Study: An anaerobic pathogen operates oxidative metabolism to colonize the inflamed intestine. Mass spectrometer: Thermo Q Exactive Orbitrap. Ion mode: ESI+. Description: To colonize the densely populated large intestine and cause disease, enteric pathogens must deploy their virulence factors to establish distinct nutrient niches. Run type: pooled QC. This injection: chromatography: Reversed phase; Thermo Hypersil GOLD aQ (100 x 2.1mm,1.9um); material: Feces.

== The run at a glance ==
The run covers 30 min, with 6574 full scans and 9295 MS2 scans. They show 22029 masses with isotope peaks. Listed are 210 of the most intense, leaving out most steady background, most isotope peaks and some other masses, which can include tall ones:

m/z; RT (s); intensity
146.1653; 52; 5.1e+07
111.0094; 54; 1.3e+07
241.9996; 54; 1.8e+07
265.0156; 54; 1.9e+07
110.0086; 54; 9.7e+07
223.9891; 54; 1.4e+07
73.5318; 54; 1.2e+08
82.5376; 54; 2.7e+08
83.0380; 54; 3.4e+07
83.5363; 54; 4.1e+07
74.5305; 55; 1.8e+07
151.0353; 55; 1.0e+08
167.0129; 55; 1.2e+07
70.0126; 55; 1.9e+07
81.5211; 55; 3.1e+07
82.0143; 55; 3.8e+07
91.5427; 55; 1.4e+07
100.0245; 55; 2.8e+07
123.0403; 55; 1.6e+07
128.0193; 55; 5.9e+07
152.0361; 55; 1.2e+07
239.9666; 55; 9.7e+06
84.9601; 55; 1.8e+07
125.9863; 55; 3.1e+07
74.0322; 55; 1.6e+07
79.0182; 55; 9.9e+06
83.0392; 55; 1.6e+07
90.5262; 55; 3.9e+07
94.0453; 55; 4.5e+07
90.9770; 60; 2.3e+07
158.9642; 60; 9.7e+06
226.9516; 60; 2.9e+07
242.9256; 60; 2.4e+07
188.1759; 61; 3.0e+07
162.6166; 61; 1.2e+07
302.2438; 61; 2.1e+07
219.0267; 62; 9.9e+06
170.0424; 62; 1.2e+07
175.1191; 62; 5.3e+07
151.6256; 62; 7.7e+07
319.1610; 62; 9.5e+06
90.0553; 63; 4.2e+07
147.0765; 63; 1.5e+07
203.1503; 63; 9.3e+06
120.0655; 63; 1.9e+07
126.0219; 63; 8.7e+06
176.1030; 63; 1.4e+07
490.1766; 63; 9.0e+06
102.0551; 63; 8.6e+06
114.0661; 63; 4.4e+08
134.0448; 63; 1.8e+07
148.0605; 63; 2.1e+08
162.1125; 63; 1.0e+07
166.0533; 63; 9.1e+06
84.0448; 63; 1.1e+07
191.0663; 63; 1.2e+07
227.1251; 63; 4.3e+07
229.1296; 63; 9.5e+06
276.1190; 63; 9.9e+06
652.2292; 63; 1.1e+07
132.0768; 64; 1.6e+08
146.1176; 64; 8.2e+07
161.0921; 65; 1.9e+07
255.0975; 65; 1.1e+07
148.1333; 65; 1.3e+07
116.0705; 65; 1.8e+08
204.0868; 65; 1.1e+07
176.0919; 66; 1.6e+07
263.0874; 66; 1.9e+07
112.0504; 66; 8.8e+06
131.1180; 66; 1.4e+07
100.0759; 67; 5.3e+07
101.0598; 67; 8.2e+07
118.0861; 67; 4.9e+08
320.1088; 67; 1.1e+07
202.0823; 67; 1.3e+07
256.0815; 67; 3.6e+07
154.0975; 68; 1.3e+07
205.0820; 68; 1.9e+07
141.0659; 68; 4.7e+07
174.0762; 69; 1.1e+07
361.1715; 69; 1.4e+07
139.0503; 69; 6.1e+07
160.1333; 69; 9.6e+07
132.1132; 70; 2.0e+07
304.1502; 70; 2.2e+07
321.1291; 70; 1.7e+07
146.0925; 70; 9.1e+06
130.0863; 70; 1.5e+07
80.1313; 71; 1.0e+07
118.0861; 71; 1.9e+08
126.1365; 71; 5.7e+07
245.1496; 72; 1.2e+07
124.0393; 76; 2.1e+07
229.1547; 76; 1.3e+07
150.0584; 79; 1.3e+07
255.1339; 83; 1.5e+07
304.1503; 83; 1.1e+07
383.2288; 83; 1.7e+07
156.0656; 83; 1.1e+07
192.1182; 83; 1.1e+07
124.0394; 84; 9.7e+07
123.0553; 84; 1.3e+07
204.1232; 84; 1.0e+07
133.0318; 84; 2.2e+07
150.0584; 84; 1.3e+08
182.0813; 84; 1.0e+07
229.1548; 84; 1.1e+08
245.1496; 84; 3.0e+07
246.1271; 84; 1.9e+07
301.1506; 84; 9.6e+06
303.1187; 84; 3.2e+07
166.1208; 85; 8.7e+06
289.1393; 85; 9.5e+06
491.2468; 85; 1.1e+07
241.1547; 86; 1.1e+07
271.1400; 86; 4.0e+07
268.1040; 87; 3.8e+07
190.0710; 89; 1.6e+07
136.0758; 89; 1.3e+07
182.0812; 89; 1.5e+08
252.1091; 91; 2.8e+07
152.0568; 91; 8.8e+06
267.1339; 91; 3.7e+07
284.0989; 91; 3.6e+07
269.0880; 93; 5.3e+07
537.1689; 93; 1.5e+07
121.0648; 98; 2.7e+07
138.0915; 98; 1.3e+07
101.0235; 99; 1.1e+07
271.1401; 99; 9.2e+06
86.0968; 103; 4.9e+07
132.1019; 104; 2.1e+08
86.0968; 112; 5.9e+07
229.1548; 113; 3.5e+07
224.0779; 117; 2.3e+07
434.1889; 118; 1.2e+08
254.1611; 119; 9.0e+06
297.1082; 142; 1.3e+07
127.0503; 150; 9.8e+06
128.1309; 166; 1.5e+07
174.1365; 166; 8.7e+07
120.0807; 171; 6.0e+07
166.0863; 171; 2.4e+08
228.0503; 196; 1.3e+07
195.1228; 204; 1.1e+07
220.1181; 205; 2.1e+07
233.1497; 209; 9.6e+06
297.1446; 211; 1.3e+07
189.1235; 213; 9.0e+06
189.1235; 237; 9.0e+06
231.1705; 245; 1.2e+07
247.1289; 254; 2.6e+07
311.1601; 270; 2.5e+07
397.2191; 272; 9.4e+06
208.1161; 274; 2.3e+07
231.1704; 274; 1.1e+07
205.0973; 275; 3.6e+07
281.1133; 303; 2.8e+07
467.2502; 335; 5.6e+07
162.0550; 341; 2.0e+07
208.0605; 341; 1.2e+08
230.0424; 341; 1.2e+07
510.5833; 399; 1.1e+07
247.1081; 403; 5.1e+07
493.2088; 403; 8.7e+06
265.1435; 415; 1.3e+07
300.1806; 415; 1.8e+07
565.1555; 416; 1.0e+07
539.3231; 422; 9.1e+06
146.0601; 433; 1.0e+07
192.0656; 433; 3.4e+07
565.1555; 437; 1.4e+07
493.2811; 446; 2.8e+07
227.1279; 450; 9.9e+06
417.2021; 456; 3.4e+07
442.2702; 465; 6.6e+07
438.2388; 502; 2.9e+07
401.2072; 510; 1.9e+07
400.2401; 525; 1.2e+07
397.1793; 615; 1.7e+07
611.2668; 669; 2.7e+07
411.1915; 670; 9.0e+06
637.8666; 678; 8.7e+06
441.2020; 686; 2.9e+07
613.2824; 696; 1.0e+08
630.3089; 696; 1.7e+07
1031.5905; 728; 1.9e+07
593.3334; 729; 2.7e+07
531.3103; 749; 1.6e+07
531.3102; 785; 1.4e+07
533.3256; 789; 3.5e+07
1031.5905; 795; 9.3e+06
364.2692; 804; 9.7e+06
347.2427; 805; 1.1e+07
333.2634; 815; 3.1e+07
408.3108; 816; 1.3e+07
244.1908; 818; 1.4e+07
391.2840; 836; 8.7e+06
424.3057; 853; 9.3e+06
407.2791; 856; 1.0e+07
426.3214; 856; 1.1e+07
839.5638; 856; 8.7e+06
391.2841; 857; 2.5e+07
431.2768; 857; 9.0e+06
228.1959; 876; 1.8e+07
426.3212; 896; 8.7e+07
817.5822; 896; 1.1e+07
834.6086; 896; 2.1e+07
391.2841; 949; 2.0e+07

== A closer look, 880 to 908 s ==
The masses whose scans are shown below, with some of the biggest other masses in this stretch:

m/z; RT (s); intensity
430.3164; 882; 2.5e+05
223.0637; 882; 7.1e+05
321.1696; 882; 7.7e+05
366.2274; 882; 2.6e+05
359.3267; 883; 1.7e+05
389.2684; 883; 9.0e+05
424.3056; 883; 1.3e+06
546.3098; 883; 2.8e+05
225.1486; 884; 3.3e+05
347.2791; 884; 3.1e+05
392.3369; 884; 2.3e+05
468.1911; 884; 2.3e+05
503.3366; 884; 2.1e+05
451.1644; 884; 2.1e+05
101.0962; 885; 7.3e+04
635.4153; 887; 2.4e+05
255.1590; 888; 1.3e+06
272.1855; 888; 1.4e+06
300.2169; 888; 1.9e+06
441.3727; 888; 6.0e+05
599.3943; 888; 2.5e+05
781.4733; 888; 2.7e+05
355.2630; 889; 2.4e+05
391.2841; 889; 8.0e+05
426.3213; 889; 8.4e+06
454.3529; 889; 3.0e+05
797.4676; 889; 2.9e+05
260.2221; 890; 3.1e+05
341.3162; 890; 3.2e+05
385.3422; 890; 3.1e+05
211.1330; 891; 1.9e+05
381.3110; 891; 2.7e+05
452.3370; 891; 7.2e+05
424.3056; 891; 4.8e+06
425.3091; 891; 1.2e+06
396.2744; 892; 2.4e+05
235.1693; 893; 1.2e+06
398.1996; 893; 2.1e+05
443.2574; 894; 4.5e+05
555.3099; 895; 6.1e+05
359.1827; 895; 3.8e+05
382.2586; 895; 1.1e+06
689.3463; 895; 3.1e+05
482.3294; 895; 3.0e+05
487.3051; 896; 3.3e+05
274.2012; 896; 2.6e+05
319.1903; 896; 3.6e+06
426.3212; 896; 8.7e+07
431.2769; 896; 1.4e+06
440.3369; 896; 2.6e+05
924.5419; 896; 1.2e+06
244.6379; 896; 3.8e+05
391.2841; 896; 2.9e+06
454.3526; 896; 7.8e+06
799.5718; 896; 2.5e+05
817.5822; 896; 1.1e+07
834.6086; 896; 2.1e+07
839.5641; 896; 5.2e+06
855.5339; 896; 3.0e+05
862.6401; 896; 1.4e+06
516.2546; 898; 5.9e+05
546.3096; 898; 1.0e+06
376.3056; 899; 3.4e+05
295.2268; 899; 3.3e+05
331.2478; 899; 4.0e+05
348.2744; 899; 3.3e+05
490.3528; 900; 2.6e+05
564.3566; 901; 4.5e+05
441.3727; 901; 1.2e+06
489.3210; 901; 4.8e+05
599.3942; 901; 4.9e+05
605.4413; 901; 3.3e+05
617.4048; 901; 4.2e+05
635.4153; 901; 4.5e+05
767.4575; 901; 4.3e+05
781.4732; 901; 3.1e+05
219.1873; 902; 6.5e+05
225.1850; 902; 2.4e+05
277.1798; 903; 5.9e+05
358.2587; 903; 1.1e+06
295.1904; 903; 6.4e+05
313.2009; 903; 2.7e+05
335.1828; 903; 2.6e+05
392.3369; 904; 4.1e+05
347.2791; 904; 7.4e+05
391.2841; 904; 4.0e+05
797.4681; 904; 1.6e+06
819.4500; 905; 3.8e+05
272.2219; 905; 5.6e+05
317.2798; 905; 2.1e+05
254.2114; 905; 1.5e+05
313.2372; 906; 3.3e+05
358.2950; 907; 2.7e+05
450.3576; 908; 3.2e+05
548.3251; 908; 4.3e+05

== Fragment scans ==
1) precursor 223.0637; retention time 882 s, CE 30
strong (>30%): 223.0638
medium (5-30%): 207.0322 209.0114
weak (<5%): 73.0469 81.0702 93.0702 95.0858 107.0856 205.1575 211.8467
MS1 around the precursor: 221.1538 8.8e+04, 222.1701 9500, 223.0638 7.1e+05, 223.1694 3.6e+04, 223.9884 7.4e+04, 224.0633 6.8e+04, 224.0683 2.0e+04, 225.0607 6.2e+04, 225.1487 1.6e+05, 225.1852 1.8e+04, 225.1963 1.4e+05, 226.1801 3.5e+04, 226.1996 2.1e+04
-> Low-mass fragments fit 107.0856 C8H11+, 95.0858 C7H11+, 93.0702 C7H9+, 81.0702 C6H9+.

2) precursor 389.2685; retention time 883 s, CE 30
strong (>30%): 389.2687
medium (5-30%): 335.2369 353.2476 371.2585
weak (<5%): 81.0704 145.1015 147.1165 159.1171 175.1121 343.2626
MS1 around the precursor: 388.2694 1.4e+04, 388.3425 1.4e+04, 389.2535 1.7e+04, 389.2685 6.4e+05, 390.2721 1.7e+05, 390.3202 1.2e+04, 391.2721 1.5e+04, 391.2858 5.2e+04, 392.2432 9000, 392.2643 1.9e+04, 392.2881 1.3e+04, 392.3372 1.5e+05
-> The ion is C24H37O4+. Likely class: Steroids and steroid derivatives.
Peaks:
  81.0704: C6H9+
  145.1015: C11H13+
  147.1165: C11H15+
  159.1171: C12H15+
  175.1121: C12H15O+
  335.2369: C24H31O+ (3 H2O lost)
  343.2626: C23H35O2+ (CH2O2 lost)
  353.2476: C24H33O2+ (2 H2O lost)
  371.2585: C24H35O3+ (H2O lost)
  389.2687: precursor

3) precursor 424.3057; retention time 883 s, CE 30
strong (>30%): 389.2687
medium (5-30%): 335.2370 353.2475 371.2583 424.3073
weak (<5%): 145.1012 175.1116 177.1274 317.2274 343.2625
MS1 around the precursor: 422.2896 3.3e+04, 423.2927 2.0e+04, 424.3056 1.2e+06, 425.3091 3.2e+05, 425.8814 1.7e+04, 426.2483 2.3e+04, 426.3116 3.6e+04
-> Likely CC(CCC(=O)O)C1CCC2C3C(=O)C(O)C4CC(O)CCC4(C)C3CCC12C or a close isomer (C24H38O5, [M+NH4]+). Likely class: Steroids and steroid derivatives.
Peaks:
  335.2370: C24H31O+
  353.2475: C24H33O2+
  371.2583: C24H35O3+ (2 H2O + NH3 lost)
  389.2687: C24H37O4+ (H2O + NH3 lost)
  424.3073: precursor
Ranked candidates for C24H38O5 [M+NH4]+:
  CC(CCC(=O)O)C1CCC2C3C(=O)C(O)C4CC(O)CCC4(C)C3CCC12C, p=0.14
  none of these, p=0.86

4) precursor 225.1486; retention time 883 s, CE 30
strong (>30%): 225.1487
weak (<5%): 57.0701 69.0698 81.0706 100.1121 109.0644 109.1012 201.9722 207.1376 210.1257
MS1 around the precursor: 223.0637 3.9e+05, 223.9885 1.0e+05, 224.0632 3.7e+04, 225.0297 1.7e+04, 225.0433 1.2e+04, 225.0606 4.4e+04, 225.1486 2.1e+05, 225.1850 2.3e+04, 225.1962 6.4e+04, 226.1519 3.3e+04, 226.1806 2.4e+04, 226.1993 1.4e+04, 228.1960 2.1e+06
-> Ion C13H21O3+, likely [M+H]+ of C13H20O3; structure open.
Peaks:
  57.0701: C4H9+
  69.0698: C5H9+
  81.0706: C6H9+
  109.0644: C7H9O+
  109.1012: C8H13+
  207.1376: C13H19O2+ (H2O lost)
  210.1257: C12H18O3+•
  225.1487: precursor

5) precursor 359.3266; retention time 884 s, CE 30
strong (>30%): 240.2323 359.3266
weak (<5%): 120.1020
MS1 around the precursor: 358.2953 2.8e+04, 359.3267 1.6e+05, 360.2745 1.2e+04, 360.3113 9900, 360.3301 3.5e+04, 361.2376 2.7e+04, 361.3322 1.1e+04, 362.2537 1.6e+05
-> Likely CCCCCCCCCCCC(=O)NCCC[N+](C)(C)CC(O)CO or a close isomer (C20H43N2O3, [M]+). Likely class: Fatty Acyls.
Peaks:
  240.2323: C15H30NO+
  359.3266: precursor

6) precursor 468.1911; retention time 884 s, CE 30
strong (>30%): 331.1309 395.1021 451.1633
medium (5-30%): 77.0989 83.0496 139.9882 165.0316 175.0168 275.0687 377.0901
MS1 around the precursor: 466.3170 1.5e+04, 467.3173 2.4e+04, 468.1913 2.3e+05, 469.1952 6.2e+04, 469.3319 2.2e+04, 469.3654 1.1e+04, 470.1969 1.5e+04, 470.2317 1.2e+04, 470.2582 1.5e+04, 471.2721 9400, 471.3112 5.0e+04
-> Low-mass fragments fit 83.0496 C5H7O+.

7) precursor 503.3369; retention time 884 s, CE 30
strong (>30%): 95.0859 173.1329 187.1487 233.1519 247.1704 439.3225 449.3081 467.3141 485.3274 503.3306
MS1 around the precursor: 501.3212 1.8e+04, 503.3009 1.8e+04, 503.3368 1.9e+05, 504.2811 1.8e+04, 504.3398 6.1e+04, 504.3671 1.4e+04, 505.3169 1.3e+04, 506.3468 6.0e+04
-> The ion is C30H47O6+.
Peaks:
  95.0859: C7H11+
  173.1329: C13H17+
  187.1487: C14H19+
  247.1704: C16H23O2+
  439.3225: C29H43O3+ (CH2O2 + H2O lost)
  485.3274: C30H45O5+ (H2O lost)
Ranked candidates for C30H46O6 [M+H]+:
  ilexgeninA, CC1CCC2(C(=O)O)CCC3(C)C(=CCC4C5(C)CCC(O)C(C)(C(=O)O)C5CCC43C)C2C1(C)O, p=0.06
  Medicagenic acid, CC1(C)CCC2(C(=O)O)CCC3(C)C(=CCC4C5(C)CC(O)C(O)C(C)(C(=O)O)C5CCC43C)C2C1, p=0.05
  none of these, p=0.89

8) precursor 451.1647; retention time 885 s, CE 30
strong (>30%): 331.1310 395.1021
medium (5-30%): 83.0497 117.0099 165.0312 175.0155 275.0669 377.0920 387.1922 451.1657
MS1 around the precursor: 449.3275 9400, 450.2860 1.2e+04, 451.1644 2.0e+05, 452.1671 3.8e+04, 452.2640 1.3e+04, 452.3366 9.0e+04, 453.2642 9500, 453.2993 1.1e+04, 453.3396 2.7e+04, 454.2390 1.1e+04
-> Mass differences fit C4H8 to 395.1021. Low-mass fragments fit 83.0497 C5H7O+.

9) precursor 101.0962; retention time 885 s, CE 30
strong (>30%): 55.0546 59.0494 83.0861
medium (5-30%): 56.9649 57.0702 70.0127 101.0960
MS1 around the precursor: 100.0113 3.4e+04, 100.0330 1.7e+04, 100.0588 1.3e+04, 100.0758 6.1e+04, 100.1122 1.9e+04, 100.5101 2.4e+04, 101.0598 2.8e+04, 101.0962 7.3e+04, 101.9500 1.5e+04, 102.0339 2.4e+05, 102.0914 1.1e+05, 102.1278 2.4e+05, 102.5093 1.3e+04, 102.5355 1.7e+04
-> Ion C6H13O+, likely [M+H]+ of C6H12O; structure open.
Peaks:
  55.0546: C4H7+ (C2H6O lost)
  57.0702: C4H9+ (C2H4O lost)
  59.0494: C3H7O+ (C3H6 lost)
  83.0861: C6H11+ (H2O lost)
  101.0960: precursor

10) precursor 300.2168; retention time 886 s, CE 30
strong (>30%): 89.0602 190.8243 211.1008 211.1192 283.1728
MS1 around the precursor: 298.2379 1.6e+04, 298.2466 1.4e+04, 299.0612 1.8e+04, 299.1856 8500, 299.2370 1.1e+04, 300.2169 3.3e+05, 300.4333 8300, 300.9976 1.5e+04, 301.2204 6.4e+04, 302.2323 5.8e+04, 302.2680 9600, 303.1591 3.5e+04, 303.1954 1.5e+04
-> Ion formula probably C16H30NO4+. This scan alone may not settle the call.

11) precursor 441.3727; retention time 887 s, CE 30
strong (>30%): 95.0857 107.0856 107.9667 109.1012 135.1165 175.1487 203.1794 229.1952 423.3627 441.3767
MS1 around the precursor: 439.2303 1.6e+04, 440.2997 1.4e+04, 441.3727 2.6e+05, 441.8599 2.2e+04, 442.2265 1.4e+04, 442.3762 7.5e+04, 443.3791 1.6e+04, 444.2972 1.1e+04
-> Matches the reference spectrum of Soyaspongenol C. Formula C30H48O2, ion [M+H]+, structure C1=CC(C)(C)CC2C3=CCC4C5(C)CCC(O)C(C)(CO)C5CCC4(C)C3(C)CCC12C. (Lipids and lipid-like molecules > Prenol lipids).
Peaks:
  95.0857: C7H11+
  107.0856: C8H11+
  109.1012: C8H13+
  135.1165: C10H15+
  175.1487: C13H19+
  203.1794: C15H23+
  229.1952: C17H25+
  423.3627: C30H47O+ (H2O lost)
  441.3767: precursor

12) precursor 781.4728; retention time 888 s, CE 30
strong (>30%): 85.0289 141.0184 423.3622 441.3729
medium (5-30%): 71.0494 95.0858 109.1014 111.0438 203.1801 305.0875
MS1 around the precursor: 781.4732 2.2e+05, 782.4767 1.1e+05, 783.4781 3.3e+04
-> Ion C42H69O13+, likely [M+H]+ of C42H68O13; structure open. Likely class: Prenol lipids.
Peaks:
  71.0494: C4H7O+
  85.0289: C4H5O2+
  95.0858: C7H11+
  109.1014: C8H13+
  111.0438: C6H7O2+
  141.0184: C6H5O4+
  203.1801: C15H23+
  305.0875: C12H17O9+
  423.3622: C30H47O+
  441.3729: C30H49O2+

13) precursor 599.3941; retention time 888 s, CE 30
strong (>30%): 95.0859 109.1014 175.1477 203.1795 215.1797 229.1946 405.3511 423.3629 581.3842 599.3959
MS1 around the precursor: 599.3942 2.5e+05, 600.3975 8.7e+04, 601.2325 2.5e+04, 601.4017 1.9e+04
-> The ion is C36H55O7+.
Peaks:
  95.0859: C7H11+
  109.1014: C8H13+
  175.1477: C13H19+
  203.1795: C15H23+
  215.1797: C16H23+
  229.1946: C17H25+
  405.3511: C30H45+
  423.3629: C30H47O+
  581.3842: C36H53O6+ (H2O lost)
  599.3959: precursor

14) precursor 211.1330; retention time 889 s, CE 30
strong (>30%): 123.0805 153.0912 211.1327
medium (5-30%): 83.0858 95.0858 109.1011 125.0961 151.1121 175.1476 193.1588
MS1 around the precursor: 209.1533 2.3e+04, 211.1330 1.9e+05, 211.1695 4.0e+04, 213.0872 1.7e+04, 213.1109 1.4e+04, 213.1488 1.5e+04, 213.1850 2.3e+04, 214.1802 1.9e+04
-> The ion is C12H19O3+.
Peaks:
  83.0858: C6H11+
  95.0858: C7H11+
  109.1011: C8H13+
  123.0805: C8H11O+ (C4H8O2 lost)
  125.0961: C8H13O+ (C4H6O2 lost)
  151.1121: C10H15O+ (C2H4O2 lost)
  153.0912: C9H13O2+ (C3H6O lost)
  211.1327: precursor

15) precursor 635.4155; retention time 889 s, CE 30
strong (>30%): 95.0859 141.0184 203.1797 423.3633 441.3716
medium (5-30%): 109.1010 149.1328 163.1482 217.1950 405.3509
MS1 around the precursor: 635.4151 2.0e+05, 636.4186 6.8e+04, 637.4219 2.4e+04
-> Ion C36H59O9+, likely [M+H]+ of C36H58O9; structure open.
Peaks:
  95.0859: C7H11+
  109.1010: C8H13+
  141.0184: C6H5O4+
  149.1328: C11H17+
  163.1482: C12H19+
  203.1797: C15H23+
  217.1950: C16H25+
  405.3509: C30H45+
  423.3633: C30H47O+
Ranked candidates for C36H58O9 [M+H]+:
  soyasapogenol B 3-O-beta-glucuronide, CC1(C)CC(O)C2(C)CCC3(C)C(=CCC4C5(C)CCC(OC6OC(C(=O)O)C(O)C(O)C6O)C(C)(CO)C5CCC43C)C2C1, p=0.17
  none of these, p=0.83

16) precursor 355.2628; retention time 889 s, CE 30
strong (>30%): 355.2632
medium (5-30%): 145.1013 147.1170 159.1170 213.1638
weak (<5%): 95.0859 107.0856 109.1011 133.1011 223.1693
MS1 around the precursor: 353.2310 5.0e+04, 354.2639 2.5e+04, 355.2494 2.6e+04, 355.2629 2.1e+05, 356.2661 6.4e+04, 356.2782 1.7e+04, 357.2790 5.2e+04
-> The ion is C24H35O2+. Likely class: Steroids and steroid derivatives.
Peaks:
  95.0859: C7H11+
  107.0856: C8H11+
  109.1011: C8H13+
  133.1011: C10H13+
  145.1013: C11H13+
  147.1170: C11H15+
  159.1170: C12H15+
  213.1638: C16H21+
  223.1693: C14H23O2+
  355.2632: precursor

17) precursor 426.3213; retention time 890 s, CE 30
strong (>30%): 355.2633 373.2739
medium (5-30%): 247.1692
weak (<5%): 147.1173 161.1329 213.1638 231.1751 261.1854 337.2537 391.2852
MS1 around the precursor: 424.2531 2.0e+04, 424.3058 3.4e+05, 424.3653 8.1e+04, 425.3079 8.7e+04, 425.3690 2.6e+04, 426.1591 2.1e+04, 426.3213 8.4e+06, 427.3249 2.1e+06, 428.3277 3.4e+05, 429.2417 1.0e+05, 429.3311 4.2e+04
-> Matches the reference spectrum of cholic acid. Formula C24H40O5, ion [M+NH4]+, structure CC(CCC(=O)O)C1CCC2C3C(O)CC4CC(O)CCC4(C)C3CC(O)C12C. Compound class: Steroids and steroid derivatives.
Peaks:
  147.1173: C11H15+
  161.1329: C12H17+
  213.1638: C16H21+
  337.2537: C24H33O+
  355.2633: C24H35O2+
  373.2739: C24H37O3+ (2 H2O + NH3 lost)
  391.2852: C24H39O4+ (H2O + NH3 lost)

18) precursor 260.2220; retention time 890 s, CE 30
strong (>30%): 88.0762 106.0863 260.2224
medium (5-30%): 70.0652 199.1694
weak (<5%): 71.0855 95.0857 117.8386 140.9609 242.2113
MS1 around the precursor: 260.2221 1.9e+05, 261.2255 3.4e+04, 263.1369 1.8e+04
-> Likely N,N-bis(2-hydroxyethyl)decanamide, CCCCCCCCCC(=O)N(CCO)CCO (C14H29NO3, [M+H]+). Likely class: Fatty Acyls.
Peaks:
  70.0652: C4H8N+
  88.0762: C4H10NO+
  106.0863: C4H12NO2+ from *N(CCO)CCO
  199.1694: C12H23O2+ (C2H7NO lost)
  242.2113: C14H28NO2+ (H2O lost)
  260.2224: precursor
Ranked candidates for C14H29NO3 [M+H]+:
  N,N-bis(2-hydroxyethyl)decanamide, CCCCCCCCCC(=O)N(CCO)CCO, p=0.77
  none of these, p=0.23

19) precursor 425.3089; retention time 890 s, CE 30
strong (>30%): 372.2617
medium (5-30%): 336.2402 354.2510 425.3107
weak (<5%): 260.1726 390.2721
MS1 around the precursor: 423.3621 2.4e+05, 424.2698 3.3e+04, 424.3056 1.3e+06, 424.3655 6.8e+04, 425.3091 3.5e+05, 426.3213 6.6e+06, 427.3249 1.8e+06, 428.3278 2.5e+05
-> The ion is C24H42NO5+. What was isolated is the M+1 isotope of that ion.

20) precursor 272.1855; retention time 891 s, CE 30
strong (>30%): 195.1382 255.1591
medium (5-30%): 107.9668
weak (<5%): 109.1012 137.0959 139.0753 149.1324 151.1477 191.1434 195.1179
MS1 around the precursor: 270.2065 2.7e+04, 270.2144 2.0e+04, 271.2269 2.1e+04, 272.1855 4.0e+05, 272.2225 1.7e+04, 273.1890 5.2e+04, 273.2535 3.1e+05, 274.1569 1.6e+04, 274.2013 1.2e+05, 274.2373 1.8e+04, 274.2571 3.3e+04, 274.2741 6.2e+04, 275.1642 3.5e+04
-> The ion is C14H26NO4+.
Peaks:
  109.1012: C8H13+
  149.1324: C11H17+
  151.1477: C11H19+
  195.1382: C12H19O2+ (C2H7NO2 lost)
  255.1591: C14H23O4+ (NH3 lost)

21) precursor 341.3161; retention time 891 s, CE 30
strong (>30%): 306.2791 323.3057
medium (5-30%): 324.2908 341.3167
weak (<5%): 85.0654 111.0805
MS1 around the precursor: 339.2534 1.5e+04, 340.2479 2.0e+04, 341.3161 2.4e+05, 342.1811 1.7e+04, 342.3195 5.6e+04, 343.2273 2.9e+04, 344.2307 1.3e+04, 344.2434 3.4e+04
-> Tentatively the lipid FA 18:1;O amide of ethylenediamine (C20H40N2O2, [M+H]+).
Peaks:
  306.2791: C20H36NO+ (H2O + NH3 lost)
  323.3057: C20H39N2O+ (H2O lost)
  324.2908: C20H38NO2+ (NH3 lost)
  341.3167: precursor

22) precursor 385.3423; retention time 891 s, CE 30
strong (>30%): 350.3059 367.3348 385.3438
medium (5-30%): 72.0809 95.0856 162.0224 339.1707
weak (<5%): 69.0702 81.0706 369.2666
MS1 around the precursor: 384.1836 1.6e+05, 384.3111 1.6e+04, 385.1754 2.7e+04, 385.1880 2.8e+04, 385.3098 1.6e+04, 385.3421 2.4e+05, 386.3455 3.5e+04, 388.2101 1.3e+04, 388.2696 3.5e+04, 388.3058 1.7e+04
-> The ion is C22H45N2O3+. This scan alone may not settle the call.

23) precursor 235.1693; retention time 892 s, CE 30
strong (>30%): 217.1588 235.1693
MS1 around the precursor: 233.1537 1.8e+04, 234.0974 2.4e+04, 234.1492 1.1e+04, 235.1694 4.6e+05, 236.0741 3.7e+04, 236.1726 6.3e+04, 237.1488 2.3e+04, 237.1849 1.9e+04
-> The ion is C15H23O2+.
Peaks:
  217.1588: C15H21O+ (H2O lost)
  235.1693: precursor

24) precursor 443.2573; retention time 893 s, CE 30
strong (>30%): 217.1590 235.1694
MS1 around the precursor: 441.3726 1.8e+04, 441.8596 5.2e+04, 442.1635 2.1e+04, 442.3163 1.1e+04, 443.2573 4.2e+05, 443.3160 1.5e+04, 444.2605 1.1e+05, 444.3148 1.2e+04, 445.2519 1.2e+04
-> Ranked ion formulas (unconfirmed): C30H35O3+ 0.09.

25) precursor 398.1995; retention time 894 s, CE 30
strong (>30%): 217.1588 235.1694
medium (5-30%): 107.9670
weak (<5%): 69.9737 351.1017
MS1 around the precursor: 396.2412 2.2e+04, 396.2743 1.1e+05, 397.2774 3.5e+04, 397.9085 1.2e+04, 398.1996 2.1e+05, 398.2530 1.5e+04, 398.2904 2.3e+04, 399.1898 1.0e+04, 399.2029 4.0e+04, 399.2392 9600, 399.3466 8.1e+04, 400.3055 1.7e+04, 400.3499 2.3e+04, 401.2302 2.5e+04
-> Ion formula probably C20H32NO5S+. Likely class: Carboxylic acids and derivatives.
Peaks:
  69.9737: C2NS+
  217.1588: C15H21O+
  235.1694: C15H23O2+

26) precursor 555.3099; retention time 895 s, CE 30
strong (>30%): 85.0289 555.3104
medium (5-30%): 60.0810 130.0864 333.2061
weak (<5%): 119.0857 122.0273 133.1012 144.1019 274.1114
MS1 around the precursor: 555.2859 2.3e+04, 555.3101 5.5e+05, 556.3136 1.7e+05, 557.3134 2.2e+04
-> Ranked ion formulas (unconfirmed): C28H47N2O7S+ 0.75. If C28H47N2O7S+: assigned product ions: 333.2061 C20H29O4+, 274.1114 C12H20NO4S+, 144.1019 C7H14NO2+, 133.1012 C10H13+, 130.0864 C6H12NO2+, 122.0273 C3H8NO2S+, 119.0857 C9H11+, 85.0289 C4H5O2+, 60.0810 C3H10N+.

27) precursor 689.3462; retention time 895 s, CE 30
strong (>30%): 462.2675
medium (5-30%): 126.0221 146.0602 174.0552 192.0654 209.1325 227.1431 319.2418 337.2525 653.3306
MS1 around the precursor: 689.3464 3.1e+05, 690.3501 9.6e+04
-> Ion formula probably C36H53N2O9S+.
Peaks:
  126.0221: C2H8NO3S+
  146.0602: C9H8NO+
  174.0552: C10H8NO2+
  192.0654: C10H10NO3+
  227.1431: C16H19O+
  462.2675: C26H40NO4S+
Ranked candidates for C36H52N2O9S [M+H]+:
  CC(CCC(=O)NCCS(=O)(=O)O)C1CCC2C3C(O)CC4CC(OC(=O)CC5C(=O)Nc6ccccc65)CCC4(C)C3CC(O)C12C (in silico), p=0.16
  none of these, p=0.84

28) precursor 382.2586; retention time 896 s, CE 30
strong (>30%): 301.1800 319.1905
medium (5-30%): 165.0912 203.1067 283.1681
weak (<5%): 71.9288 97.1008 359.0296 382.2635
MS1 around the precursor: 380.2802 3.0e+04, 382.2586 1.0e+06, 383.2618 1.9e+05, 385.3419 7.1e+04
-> Ion C21H36NO5+, likely [M+NH4]+ of C21H32O5; structure open.
Peaks:
  165.0912: C10H13O2+
  203.1067: C13H15O2+
  301.1800: C19H25O3+
  319.1905: C19H27O4+
  382.2635: precursor

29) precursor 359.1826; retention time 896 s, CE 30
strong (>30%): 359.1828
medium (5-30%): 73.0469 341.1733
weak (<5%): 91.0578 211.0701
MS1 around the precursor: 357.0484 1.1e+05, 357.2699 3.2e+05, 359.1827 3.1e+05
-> Ion formula probably C19H28NaO5+.

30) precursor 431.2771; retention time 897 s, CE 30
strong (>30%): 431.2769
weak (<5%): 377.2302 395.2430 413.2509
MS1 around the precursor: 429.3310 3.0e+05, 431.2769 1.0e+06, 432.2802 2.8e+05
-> The ion is C24H40NaO5+. Another ion of the same compound would help confirm this.

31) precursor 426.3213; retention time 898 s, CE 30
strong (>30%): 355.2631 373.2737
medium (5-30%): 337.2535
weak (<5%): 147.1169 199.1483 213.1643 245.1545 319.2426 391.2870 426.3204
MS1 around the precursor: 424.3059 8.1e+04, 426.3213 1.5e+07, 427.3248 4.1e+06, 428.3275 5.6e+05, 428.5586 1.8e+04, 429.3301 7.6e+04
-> Elutes with scan 30, and together they fit one molecule, C24H40O5, as [M+Na]+ there and [M+NH4]+ here. Putatively cholic acid (C24H40O5, [M+NH4]+): CC(CCC(=O)O)C1CCC2C3C(O)CC4CC(O)CCC4(C)C3CC(O)C12C. Compound class: Steroids and steroid derivatives.
Peaks:
  147.1169: C11H15+
  199.1483: C15H19+
  213.1643: C16H21+
  337.2535: C24H33O+
  355.2631: C24H35O2+
  373.2737: C24H37O3+ (2 H2O + NH3 lost)
  426.3204: precursor

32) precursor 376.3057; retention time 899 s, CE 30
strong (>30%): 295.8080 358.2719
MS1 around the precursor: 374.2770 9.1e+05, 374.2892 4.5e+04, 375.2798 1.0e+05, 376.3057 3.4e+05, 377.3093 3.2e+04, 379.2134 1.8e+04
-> Ion formula probably C20H42NO5+. Another ion of the same compound would help confirm this.

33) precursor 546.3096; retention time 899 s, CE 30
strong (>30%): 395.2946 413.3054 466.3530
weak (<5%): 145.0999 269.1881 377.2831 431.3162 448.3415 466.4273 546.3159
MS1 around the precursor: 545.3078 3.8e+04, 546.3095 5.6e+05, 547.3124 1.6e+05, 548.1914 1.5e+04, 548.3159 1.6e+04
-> Ion formula probably C27H48NO8S+.

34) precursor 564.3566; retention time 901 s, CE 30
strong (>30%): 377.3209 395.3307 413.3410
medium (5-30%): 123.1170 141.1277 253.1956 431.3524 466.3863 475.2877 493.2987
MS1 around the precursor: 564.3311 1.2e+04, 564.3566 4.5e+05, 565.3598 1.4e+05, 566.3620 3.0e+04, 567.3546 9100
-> Ion C28H54NO8S+, likely [M+NH4]+ of C28H50O8S; structure open.

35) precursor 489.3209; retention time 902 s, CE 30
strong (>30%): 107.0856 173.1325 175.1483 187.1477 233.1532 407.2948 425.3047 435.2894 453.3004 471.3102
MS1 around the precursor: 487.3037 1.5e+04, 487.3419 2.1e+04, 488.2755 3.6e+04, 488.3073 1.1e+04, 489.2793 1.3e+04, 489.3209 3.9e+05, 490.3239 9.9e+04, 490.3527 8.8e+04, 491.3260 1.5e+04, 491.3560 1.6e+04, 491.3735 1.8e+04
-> Mass differences fit H2O to 471.3102, 2 H2O to 453.3004, 3 H2O to 435.2894, CH2O2 + H2O to 425.3047. Low-mass fragments fit 173.1325 C13H17+, 107.0856 C8H11+.

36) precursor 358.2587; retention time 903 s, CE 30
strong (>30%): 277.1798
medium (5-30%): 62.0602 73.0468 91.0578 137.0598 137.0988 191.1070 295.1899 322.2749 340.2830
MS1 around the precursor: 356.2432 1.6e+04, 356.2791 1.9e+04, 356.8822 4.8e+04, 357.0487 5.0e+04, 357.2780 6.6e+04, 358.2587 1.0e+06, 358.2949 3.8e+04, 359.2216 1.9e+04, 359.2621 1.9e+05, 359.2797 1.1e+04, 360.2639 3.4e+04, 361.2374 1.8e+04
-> Ion formula probably C19H36NO5+. This scan alone may not settle the call.
Peaks:
  62.0602: C2H8NO+
  137.0598: C8H9O2+
  191.1070: C12H15O2+
  277.1798: C17H25O3+
  295.1899: C17H27O4+

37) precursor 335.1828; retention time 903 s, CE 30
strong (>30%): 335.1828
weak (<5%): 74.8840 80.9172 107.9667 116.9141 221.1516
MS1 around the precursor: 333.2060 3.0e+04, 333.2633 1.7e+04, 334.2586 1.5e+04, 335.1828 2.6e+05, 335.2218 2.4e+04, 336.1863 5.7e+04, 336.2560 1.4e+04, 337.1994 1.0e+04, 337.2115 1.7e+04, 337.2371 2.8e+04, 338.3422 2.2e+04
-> Ion formula probably C17H28NaO5+. Another ion of the same compound would help confirm this.

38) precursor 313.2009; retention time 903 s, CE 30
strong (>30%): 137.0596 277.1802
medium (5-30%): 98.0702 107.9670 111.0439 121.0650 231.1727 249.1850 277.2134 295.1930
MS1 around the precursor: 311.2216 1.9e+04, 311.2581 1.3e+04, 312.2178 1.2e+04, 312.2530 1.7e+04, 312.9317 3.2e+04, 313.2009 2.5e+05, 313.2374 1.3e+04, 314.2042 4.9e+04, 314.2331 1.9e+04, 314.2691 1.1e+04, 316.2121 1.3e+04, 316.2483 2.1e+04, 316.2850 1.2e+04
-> Ion C17H29O5+, likely [M+H]+ of C17H28O5; structure open.
Peaks:
  111.0439: C6H7O2+
  121.0650: C8H9O+
  137.0596: C8H9O2+
  249.1850: C16H25O2+ (CH2O2 + H2O lost)
  277.1802: C17H25O3+ (2 H2O lost)
Ranked candidates for C17H28O5 [M+H]+:
  11-(2-hydroxy-3,4-dimethyl-5-oxofuran-2-yl)undecanoic acid, CC1=C(C)C(O)(CCCCCCCCCCC(=O)O)OC1=O, p=0.45
  none of these, p=0.55

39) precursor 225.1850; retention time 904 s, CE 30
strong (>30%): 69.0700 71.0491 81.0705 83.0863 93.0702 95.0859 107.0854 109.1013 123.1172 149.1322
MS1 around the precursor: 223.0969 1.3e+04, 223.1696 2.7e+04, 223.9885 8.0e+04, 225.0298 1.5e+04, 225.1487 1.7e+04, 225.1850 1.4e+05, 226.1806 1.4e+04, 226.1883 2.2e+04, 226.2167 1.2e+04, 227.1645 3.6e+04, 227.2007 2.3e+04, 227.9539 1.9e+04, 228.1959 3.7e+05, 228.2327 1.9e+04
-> Low-mass fragments fit 149.1322 C11H17+, 123.1172 C9H15+, 109.1013 C8H13+, 107.0854 C8H11+, 95.0859 C7H11+, 93.0702 C7H9+, 71.0491 C4H7O+, 69.0700 C5H9+.

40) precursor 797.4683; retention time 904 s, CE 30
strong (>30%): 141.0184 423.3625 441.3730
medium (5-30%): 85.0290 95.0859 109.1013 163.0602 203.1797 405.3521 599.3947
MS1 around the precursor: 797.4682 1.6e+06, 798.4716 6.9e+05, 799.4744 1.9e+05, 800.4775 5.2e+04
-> [M+H]+ of C42H68O14; a weak lead is Soyasaponin III, CC1(C)CC(O)C2(C)CCC3(C)C(=CCC4C5(C)CCC(OC6OC(C(=O)O)C(O)C(O)C6OC6OC(CO)C(O)C(O)C6O)C(C)(CO)C5CCC43C)C2C1 or something close to it.
Peaks:
  85.0290: C4H5O2+
  95.0859: C7H11+
  109.1013: C8H13+
  141.0184: C6H5O4+
  163.0602: C6H11O5+
  203.1797: C15H23+
  405.3521: C30H45+
  423.3625: C30H47O+
  441.3730: C30H49O2+
  599.3947: C36H55O7+
Ranked candidates for C42H68O14 [M+H]+:
  Soyasaponin III, CC1(C)CC(O)C2(C)CCC3(C)C(=CCC4C5(C)CCC(OC6OC(C(=O)O)C(O)C(O)C6OC6OC(CO)C(O)C(O)C6O)C(C)(CO)C5CCC43C)C2C1, p=0.29
  none of these, p=0.71

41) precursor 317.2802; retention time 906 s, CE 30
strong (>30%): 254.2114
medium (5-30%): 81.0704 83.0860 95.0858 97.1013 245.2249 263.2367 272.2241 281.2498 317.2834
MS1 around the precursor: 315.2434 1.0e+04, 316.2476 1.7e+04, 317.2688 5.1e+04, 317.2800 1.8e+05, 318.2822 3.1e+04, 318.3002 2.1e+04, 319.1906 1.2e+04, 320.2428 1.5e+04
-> Ranked ion formulas (unconfirmed): C17H37N2O3+ 0.70. If right, neutral C17H36N2O3, [M+H]+. If C17H37N2O3+: fragment formulas: 254.2114 C15H28NO2+, 97.1013 C7H13+, 95.0858 C7H11+, 83.0860 C6H11+, 81.0704 C6H9+.

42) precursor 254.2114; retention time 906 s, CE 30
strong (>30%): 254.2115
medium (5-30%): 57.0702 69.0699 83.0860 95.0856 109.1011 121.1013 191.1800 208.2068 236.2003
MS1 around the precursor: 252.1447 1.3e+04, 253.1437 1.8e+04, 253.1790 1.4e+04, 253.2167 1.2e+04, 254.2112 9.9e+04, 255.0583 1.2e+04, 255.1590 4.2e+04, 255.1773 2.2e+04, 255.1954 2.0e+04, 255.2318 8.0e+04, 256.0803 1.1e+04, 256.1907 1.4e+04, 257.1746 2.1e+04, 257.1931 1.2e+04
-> The ion is C15H28NO2+.
Peaks:
  57.0702: C4H9+
  69.0699: C5H9+
  83.0860: C6H11+
  95.0856: C7H11+
  109.1011: C8H13+
  121.1013: C9H13+
  191.1800: C14H23+ (CH5NO2 lost)
  208.2068: C14H26N+ (CH2O2 lost)
  236.2003: C15H26NO+ (H2O lost)
  254.2115: precursor

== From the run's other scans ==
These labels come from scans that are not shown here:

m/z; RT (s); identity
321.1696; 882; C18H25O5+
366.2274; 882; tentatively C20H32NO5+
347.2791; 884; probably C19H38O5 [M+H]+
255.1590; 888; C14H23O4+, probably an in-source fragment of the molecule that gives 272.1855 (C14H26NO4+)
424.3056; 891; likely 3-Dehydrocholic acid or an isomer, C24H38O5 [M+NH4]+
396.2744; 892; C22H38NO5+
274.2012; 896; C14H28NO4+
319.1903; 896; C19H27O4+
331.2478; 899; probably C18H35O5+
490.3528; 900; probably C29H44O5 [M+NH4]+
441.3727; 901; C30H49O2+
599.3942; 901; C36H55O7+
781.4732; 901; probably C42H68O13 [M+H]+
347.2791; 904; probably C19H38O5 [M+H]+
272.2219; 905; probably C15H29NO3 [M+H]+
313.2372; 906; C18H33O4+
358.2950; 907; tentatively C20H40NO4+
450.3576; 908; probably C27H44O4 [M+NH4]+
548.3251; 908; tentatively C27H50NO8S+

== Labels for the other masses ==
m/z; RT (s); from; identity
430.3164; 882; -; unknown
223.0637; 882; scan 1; unknown
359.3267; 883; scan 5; likely CCCCCCCCCCCC(=O)NCCC[N+](C)(C)CC(O)CO or an isomer, C20H43N2O3 [M]+, usually a lab contaminant
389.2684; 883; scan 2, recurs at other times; C24H37O4+ (perhaps background, or a peak's tail)
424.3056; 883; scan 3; likely CC(CCC(=O)O)C1CCC2C3C(=O)C(O)C4CC(O)CCC4(C)C3CCC12C or an isomer, C24H38O5 [M+NH4]+
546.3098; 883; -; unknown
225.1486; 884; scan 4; probably C13H20O3 [M+H]+
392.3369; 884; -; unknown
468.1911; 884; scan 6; unknown
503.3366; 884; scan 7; C30H47O6+
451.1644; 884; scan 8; unknown
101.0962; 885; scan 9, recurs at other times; probably C6H12O [M+H]+ (perhaps background, or a peak's tail)
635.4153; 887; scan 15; probably C36H58O9 [M+H]+
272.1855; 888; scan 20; C14H26NO4+
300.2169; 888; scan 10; tentatively C16H30NO4+
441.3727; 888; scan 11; putatively Soyaspongenol C, C30H48O2 [M+H]+
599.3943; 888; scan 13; C36H55O7+
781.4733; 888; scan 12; probably C42H68O13 [M+H]+
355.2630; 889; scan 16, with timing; C24H35O2+, probably an in-source fragment of the molecule that gives 426.3213 (putatively cholic acid)
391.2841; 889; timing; probably [M+H-H2O]+ of the molecule that gives 426.3213 (putatively cholic acid)
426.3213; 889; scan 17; putatively cholic acid, C24H40O5 [M+NH4]+
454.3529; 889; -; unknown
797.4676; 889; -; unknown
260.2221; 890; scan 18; likely N,N-bis(2-hydroxyethyl)decanamide, C14H29NO3 [M+H]+, usually a lab contaminant
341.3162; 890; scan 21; tentatively FA 18:1;O amide of ethylenediamine, C20H40N2O2 [M+H]+
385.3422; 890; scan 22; probably C22H45N2O3+
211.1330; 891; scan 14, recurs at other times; C12H19O3+ (perhaps background, or a peak's tail)
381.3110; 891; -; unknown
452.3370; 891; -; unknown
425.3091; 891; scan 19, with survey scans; probably an isotope peak of 424.3056
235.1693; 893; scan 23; C15H23O2+
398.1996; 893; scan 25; tentatively C20H32NO5S+
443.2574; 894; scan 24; unknown
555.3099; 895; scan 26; unknown
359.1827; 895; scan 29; tentatively C19H28NaO5+
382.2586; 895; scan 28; probably C21H32O5 [M+NH4]+
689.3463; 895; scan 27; tentatively C36H53N2O9S+
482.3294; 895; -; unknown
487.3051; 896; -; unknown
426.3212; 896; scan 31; putatively cholic acid, C24H40O5 [M+NH4]+
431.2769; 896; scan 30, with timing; probably [M+Na]+ of the molecule that gives 426.3212 (putatively cholic acid)
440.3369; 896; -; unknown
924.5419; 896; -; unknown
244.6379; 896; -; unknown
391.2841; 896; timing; probably [M+H-H2O]+ of the molecule that gives 426.3212 (putatively cholic acid)
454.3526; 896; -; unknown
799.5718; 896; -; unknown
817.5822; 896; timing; probably [2M+H]+ of the molecule that gives 426.3212 (putatively cholic acid)
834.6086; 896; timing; probably [2M+NH4]+ of the molecule that gives 426.3212 (putatively cholic acid)
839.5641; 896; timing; probably [2M+Na]+ of the molecule that gives 426.3212 (putatively cholic acid)
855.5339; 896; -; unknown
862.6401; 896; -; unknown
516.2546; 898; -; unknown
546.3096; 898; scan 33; tentatively C27H48NO8S+
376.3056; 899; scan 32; tentatively C20H42NO5+
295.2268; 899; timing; probably [M+H-2H2O]+ of the molecule that gives 331.2478 (C18H34O5)
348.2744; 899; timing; probably [M+NH4]+ of the molecule that gives 331.2478 (C18H34O5)
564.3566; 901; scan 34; probably C28H50O8S [M+NH4]+
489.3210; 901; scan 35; unknown
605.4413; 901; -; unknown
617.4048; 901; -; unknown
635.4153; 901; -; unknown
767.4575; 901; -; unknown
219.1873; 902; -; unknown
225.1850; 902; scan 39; unknown
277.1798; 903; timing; probably [M+H-2H2O]+ of the molecule that gives 313.2009 (C17H28O5)
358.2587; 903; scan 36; tentatively C19H36NO5+
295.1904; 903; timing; probably [M+H-H2O]+ of the molecule that gives 313.2009 (C17H28O5)
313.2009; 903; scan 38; probably C17H28O5 [M+H]+
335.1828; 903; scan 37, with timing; probably [M+Na]+ of the molecule that gives 313.2009 (C17H28O5)
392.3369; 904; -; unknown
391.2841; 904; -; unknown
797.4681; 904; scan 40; tentatively Soyasaponin III or an isomer, C42H68O14 [M+H]+
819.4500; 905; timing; probably [M+Na]+ of the molecule that gives 797.4681 (tentatively Soyasaponin III or an isomer)
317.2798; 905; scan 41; unknown
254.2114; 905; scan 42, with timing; probably [M+H-H2O]+ of the molecule that gives 272.2219 (C15H29NO3)

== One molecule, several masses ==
- At 889 s, 3 masses probably come from one molecule, putatively cholic acid (C24H40O5): 426.3213 [M+NH4]+, 391.2841 [M+H-H2O]+ and 355.2630 fragment.
- At 896 s, 6 masses probably come from one molecule, putatively cholic acid (C24H40O5): 426.3212 [M+NH4]+, 431.2769 [M+Na]+, 391.2841 [M+H-H2O]+, 817.5822 [2M+H]+, 839.5641 [2M+Na]+ and 834.6086 [2M+NH4]+.
- At 899 s, 3 masses probably come from one molecule, C18H34O5: 331.2478 [M+H]+, 348.2744 [M+NH4]+ and 295.2268 [M+H-2H2O]+.
- At 903 s, 4 masses probably come from one molecule, C17H28O5: 313.2009 [M+H]+, 335.1828 [M+Na]+, 295.1904 [M+H-H2O]+ and 277.1798 [M+H-2H2O]+.
- At 904 s, 2 masses probably come from one molecule, tentatively Soyasaponin III or an isomer (C42H68O14): 797.4681 [M+H]+ and 819.4500 [M+Na]+.
- At 905 s, 2 masses probably come from one molecule, C15H29NO3: 272.2219 [M+H]+ and 254.2114 [M+H-H2O]+.